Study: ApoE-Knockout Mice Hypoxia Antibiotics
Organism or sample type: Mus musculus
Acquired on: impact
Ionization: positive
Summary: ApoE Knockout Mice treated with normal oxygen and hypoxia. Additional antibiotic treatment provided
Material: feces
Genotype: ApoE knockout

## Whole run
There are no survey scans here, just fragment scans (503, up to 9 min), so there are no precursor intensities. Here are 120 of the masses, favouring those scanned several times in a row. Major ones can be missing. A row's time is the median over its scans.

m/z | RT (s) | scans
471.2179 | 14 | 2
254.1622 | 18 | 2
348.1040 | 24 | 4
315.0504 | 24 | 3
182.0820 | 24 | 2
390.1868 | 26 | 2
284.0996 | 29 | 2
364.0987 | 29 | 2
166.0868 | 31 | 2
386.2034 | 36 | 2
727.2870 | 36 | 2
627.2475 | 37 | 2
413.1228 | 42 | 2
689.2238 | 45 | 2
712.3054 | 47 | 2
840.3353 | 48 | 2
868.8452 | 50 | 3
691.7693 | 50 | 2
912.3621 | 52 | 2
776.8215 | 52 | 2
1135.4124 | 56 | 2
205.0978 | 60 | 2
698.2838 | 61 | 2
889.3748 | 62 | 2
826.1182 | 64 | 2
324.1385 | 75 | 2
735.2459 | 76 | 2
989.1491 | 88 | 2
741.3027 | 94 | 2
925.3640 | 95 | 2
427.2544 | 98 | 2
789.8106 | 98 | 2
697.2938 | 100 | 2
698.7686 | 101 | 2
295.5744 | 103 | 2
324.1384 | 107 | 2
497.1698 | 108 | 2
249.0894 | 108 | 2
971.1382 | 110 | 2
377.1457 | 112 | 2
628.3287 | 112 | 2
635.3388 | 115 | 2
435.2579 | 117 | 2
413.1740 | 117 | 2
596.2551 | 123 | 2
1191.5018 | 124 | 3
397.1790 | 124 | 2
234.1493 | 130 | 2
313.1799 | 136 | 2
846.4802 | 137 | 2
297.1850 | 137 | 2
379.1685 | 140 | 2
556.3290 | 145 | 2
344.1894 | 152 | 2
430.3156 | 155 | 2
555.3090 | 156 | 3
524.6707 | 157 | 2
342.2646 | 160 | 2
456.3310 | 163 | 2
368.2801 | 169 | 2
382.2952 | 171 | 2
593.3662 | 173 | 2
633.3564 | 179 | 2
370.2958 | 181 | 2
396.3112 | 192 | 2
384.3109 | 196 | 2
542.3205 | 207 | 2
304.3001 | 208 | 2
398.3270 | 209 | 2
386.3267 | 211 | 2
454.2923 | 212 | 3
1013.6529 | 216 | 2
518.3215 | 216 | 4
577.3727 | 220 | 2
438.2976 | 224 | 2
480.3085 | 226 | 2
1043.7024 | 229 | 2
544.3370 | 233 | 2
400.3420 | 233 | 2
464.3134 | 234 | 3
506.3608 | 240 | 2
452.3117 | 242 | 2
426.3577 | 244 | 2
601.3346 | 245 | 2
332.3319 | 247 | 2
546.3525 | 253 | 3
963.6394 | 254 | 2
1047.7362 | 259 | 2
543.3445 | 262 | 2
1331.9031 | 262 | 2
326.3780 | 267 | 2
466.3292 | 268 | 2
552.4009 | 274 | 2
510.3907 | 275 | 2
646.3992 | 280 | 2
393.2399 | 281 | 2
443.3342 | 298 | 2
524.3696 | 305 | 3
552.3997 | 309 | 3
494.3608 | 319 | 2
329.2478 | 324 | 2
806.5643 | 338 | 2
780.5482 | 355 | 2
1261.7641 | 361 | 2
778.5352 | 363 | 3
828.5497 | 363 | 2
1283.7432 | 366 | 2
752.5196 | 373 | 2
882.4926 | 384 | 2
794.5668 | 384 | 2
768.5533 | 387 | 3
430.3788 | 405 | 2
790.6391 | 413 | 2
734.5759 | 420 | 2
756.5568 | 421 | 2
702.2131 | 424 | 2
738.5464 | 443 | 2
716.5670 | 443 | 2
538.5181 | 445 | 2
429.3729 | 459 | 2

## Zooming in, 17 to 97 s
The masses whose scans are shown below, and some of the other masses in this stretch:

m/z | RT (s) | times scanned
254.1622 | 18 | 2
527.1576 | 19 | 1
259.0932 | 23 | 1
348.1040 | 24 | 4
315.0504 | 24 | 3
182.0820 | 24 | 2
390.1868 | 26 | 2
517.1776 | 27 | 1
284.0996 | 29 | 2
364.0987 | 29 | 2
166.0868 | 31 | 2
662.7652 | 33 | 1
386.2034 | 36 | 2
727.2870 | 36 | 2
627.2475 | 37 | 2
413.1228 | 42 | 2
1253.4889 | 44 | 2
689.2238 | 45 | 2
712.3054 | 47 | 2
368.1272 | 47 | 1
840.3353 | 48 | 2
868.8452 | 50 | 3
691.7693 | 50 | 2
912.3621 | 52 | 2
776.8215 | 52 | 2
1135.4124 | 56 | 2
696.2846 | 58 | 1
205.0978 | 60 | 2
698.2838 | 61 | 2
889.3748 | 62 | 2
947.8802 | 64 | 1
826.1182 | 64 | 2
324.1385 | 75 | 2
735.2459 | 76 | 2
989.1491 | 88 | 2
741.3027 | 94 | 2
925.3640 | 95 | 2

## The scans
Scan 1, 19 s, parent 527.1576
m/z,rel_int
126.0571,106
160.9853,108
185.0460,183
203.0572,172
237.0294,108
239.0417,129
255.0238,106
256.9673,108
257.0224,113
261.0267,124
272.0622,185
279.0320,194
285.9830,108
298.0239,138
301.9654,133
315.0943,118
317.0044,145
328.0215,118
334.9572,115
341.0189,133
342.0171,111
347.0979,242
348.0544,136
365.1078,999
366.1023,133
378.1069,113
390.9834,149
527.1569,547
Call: Composition C18H32NaO16+; not identified further. A better scan would help confirm this.

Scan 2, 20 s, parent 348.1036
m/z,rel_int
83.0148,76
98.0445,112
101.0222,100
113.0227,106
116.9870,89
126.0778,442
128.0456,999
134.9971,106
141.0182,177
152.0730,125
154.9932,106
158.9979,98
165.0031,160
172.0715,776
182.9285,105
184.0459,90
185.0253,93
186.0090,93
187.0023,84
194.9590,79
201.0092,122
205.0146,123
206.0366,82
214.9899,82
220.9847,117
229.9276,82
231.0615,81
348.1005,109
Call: Likely formula C12H17N3O9 ([M+H]+, ion C12H18N3O9+). Estimated probability 0.74.
Structure candidates for C12H17N3O9 [M+H]+, most likely first:
- Cc1ncc([N+](=O)[O-])n1CCOC1OC(C(=O)O)C(O)C(O)C1O (0.40)
- Cc1nc([N+](=O)[O-])cn1CCOC1OC(C(=O)O)C(O)C(O)C1O (in silico) (0.08)
- none of these (0.52)
Annotated peaks:
- 348.1005 precursor
- 231.0615 C8H11N2O6+
- 184.0459 C4H10NO7+
- 172.0715 C6H10N3O3+
- 165.0031 C4H5O7+
- 141.0182 C6H5O4+
- 128.0456 C4H6N3O2+
- 113.0227 C5H5O3+

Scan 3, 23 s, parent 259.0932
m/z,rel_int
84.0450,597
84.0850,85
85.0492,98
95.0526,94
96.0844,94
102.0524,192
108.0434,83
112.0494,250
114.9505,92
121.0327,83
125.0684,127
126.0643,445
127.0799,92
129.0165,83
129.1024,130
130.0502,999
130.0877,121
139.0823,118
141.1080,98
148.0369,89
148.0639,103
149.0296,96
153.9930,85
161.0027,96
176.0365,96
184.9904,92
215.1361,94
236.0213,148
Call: Composition C10H15N2O6+; not identified further. Estimated probability 0.97. Likely class: Carboxylic acids and derivatives. A better scan would help confirm this.
Annotated peaks:
- 148.0639 C8H8N2O+•
- 130.0502 C5H8NO3+
- 129.1024 C6H13N2O+
- 84.0450 C4H6NO+

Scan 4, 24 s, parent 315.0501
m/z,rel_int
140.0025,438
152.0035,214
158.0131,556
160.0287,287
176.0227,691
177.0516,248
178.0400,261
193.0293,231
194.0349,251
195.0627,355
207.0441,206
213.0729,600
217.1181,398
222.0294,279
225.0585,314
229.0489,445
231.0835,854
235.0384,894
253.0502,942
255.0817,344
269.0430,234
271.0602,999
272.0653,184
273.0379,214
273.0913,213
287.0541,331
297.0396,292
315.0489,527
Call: Composition C16H11O7+; not identified further. A better scan would help confirm this. Some main peaks are unassigned, so the spectrum may be mixed.

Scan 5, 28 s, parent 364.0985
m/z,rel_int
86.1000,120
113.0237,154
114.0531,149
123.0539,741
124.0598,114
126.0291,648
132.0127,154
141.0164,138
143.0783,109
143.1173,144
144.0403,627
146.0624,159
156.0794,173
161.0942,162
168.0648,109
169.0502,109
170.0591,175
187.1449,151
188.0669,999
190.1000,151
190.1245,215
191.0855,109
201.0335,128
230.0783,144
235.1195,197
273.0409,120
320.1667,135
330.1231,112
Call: Ion formula probably C12H18N3O10+.

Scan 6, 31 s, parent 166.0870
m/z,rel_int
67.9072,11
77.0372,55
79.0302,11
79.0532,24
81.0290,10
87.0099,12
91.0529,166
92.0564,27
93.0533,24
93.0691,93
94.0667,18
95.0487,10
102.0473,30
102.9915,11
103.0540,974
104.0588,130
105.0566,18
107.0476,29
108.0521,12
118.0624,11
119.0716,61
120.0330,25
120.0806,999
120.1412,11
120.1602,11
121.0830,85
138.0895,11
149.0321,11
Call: Likely formula C9H11NO2 ([M+H]+, ion C9H12NO2+). A better scan would help confirm this. Estimated probability 0.75.
Structure candidates for C9H11NO2 [M+H]+, most likely first:
- Phenylalanine, NC(Cc1ccccc1)C(=O)O (0.21)
- none of these (0.79)
Annotated peaks:
- 120.0806 C8H10N+ (loss of CH2O2)
- 103.0540 C8H7+ (loss of CH5NO2)
- 93.0691 C7H9+ (loss of C2H3NO2)

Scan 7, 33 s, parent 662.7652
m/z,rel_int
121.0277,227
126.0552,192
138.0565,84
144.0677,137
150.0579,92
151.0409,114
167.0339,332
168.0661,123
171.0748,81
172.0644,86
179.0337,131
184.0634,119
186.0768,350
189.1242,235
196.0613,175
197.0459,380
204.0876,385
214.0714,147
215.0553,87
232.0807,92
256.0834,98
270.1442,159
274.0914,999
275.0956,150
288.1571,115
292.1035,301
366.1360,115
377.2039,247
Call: Low-mass fragments fit 168.0661 C8H10NO3+, 126.0552 C6H8NO2+. No confident formula. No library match.

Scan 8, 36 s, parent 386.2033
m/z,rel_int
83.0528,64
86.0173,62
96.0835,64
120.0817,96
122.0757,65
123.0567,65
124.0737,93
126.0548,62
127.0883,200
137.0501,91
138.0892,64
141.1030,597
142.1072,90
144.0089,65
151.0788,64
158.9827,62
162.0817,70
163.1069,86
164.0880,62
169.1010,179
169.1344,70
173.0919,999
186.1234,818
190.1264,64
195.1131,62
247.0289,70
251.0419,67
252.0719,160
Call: Ion formula probably C16H28N5O6+. Estimated probability 0.54.
Structure candidates for C16H27N5O6 [M+H]+, most likely first:
- CC(N)C(=O)NC(CCC(=O)O)C(=O)N1CCCC1C(=O)NC(C)C(N)=O (in silico) (0.08)
- CC(C)C(NC(=O)C(N)CC(N)=O)C(=O)N1CCCC1C(=O)NCC(=O)O (in silico) (0.03)
- none of these (0.89)
Annotated peaks:
- 195.1131 C10H15N2O2+
- 186.1234 C8H16N3O2+
- 173.0919 C7H13N2O3+
- 169.1344 C9H17N2O+
- 169.1010 C13H13+
- 163.1069 C6H15N2O3+
- 141.1030 C7H13N2O+
- 126.0548 C6H8NO2+
- 120.0817 C8H10N+

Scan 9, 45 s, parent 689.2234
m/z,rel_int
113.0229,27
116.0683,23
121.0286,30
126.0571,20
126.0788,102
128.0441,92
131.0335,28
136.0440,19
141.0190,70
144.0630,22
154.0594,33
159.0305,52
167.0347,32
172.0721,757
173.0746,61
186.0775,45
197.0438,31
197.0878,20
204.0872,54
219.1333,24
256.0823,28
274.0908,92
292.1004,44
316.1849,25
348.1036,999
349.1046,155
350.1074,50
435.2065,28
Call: Ion formula probably C25H41N2O20+. A better scan would help confirm this. Estimated probability 0.71.
Annotated peaks:
- 348.1036 C24H14NO2+
- 274.0908 C11H16NO7+
- 204.0872 C8H14NO5+
- 141.0190 C6H5O4+

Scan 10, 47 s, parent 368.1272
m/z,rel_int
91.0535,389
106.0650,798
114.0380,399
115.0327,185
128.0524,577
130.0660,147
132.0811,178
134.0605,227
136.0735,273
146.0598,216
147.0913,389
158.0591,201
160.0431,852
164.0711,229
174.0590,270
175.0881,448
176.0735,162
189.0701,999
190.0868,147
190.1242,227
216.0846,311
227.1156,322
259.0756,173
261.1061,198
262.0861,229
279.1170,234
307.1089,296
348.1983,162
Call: Tentatively CC1(C)SC(C(NC(=O)C(N)c2ccccc2)C(=O)O)NC1C(=O)O or a related isomer (C16H21N3O5S, [M+H]+). Estimated probability 0.51.
Annotated peaks:
- 279.1170 C14H19N2O2S+ (loss of C2H3NO3)
- 262.0861 C9H16N3O4S+
- 261.1061 C14H17N2OS+
- 259.0756 C10H15N2O4S+
- 227.1156 C11H17NO4+•
- 216.0846 C13H14NS+
- 190.0868 C11H12NO2+
- 176.0735 C7H14NO2S+
- 174.0590 C7H12NO2S+
- 164.0711 C9H10NO2+
- 160.0431 C6H10NO2S+
- 147.0913 C9H11N2+
- 146.0598 C9H8NO+
- 134.0605 C8H8NO+
- 132.0811 C9H10N+
- 130.0660 C9H8N+
- 128.0524 C6H10NS+
- 115.0327 C4H7N2S+
- 114.0380 C5H8NS+
- 106.0650 C7H8N+
- 91.0535 C7H7+

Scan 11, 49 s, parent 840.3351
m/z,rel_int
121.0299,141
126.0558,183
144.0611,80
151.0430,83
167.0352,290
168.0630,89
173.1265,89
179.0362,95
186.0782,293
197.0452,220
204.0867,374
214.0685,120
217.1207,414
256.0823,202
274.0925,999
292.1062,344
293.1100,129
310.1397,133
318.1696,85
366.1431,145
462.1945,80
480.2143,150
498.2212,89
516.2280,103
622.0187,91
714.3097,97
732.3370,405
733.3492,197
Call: Precursor loses C12H20O10 to 516.2280. Low-mass fragments fit 126.0558 C6H8NO2+. No confident formula. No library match.

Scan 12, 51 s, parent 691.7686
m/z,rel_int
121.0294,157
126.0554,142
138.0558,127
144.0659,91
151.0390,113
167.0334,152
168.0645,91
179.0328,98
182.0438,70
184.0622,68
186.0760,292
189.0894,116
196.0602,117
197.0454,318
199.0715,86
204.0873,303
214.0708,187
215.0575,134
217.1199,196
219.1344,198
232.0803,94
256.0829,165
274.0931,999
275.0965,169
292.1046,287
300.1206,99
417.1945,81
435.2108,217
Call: Low-mass fragments fit 144.0659 C6H10NO3+, 138.0558 C7H8NO2+, 126.0554 C6H8NO2+. No confident formula. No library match.

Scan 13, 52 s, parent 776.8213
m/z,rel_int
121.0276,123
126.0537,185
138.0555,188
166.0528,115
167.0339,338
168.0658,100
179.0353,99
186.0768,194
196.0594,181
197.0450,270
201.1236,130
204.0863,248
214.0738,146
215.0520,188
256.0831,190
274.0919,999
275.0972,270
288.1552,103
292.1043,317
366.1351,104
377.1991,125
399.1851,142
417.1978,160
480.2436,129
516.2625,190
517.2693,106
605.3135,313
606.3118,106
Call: Low-mass fragments fit 168.0658 C8H10NO3+, 138.0555 C7H8NO2+. No confident formula. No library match.

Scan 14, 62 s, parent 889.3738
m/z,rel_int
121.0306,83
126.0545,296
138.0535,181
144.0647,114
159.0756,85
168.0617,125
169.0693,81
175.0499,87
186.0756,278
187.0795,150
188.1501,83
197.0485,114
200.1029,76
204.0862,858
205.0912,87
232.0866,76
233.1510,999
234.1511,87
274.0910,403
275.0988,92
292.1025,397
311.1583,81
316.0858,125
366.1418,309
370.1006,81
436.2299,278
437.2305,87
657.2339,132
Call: Ion formula probably C35H61N4O22+. Estimated probability 0.71.
Annotated peaks:
- 436.2299 C18H34N3O9+
- 292.1025 C11H18NO8+
- 232.0866 C15H10N3+
- 204.0862 C8H14NO5+
- 200.1029 C8H14N3O3+
- 186.0756 C8H12NO4+
- 175.0499 C9H7N2O2+
- 168.0617 C3H10N3O5+
- 159.0756 C6H11N2O3+
- 144.0647 C6H10NO3+
- 138.0535 C5H6N4O+•
- 126.0545 C6H8NO2+

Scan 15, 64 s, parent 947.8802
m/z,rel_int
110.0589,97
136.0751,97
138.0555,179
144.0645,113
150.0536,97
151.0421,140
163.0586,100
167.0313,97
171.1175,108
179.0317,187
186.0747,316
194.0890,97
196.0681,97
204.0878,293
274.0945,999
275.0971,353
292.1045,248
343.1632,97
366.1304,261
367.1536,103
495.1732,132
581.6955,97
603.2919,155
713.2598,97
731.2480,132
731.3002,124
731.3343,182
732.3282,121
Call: Low-mass fragments fit 171.1175 C13H15+, 138.0555 C7H8NO2+. No confident formula. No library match.

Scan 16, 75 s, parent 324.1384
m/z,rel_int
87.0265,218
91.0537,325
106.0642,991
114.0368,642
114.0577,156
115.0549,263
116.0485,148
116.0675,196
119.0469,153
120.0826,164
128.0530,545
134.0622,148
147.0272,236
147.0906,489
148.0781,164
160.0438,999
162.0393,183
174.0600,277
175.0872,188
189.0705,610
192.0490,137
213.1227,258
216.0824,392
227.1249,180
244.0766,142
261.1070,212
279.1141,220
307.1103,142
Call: Ion formula probably C15H22N3O3S+. A better scan would help confirm this. Estimated probability 0.70.
Structure candidates for C15H21N3O3S [M+H]+, most likely first:
- CC1(C)SC(CNC(=O)C(N)c2ccccc2)NC1C(=O)O (0.28)
- CC1(C)SC(C(N)C(=O)NCc2ccccc2)NC1C(=O)O (0.07)
- none of these (0.65)
Annotated peaks:
- 307.1103 C15H19N2O3S+ (loss of NH3)
- 261.1070 C14H17N2OS+ (loss of CH5NO2)
- 213.1227 C10H17N2O3+
- 175.0872 C10H11N2O+
- 147.0272 C9H7S+
- 128.0530 C6H10NS+
- 119.0469 C6H5N3+•
- 115.0549 C9H7+
- 114.0368 C5H8NS+
- 106.0642 C7H8N+
- 91.0537 C7H7+
- 87.0265 C4H7S+

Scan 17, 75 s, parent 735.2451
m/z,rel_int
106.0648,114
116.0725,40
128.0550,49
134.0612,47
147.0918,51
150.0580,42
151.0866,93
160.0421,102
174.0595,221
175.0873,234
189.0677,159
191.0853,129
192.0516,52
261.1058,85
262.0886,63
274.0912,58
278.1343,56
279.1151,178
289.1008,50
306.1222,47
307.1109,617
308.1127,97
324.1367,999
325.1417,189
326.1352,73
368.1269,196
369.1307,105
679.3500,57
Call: Ion formula probably C32H43N6O10S2+. Estimated probability 0.89. Likely class: Carboxylic acids and derivatives.
Annotated peaks:
- 261.1058 C14H17N2OS+
- 175.0873 C10H11N2O+
- 160.0421 C6H10NO2S+
- 151.0866 C8H11N2O+
- 150.0580 C5H12NO2S+
- 147.0918 C9H11N2+
- 106.0648 C7H8N+

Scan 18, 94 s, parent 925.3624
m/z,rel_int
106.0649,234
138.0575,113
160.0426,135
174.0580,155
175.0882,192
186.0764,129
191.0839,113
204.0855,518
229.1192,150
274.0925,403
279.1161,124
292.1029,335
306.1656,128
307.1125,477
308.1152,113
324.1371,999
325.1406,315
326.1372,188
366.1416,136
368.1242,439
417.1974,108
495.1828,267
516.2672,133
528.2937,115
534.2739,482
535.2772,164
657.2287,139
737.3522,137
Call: Low-mass fragments fit 106.0649 C7H8N+. No confident formula. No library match.

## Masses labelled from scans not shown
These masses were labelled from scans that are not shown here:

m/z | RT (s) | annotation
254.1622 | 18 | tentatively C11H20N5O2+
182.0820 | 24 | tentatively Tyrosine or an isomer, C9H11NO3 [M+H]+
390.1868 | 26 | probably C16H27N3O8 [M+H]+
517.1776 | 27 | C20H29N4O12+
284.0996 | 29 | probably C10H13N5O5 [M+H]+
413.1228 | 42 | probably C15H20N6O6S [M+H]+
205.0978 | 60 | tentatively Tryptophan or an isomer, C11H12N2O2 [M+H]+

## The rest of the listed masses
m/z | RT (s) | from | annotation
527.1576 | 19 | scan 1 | probably C18H32NaO16+
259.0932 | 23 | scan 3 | probably C10H15N2O6+
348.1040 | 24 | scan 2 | probably C12H17N3O9 [M+H]+
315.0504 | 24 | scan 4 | probably C16H11O7+ (the spectrum may be mixed)
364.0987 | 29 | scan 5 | tentatively C12H18N3O10+
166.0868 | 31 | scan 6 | probably C9H11NO2 [M+H]+
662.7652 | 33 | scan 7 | unknown
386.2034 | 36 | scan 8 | tentatively C16H28N5O6+
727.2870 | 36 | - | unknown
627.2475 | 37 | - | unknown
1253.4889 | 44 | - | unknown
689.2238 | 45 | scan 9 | tentatively C25H41N2O20+
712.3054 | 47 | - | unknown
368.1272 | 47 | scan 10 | tentatively CC1(C)SC(C(NC(=O)C(N)c2ccccc2)C(=O)O)NC1C(=O)O or an isomer, C16H21N3O5S [M+H]+
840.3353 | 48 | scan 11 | unknown
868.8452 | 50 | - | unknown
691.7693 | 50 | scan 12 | unknown
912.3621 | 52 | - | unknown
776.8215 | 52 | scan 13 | unknown
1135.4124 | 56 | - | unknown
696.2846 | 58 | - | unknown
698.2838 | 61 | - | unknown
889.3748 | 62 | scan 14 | tentatively C35H61N4O22+
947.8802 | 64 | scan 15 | unknown
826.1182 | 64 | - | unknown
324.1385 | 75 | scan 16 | tentatively C15H22N3O3S+
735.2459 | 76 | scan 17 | tentatively C32H43N6O10S2+
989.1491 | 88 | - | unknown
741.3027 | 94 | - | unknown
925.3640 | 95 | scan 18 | unknown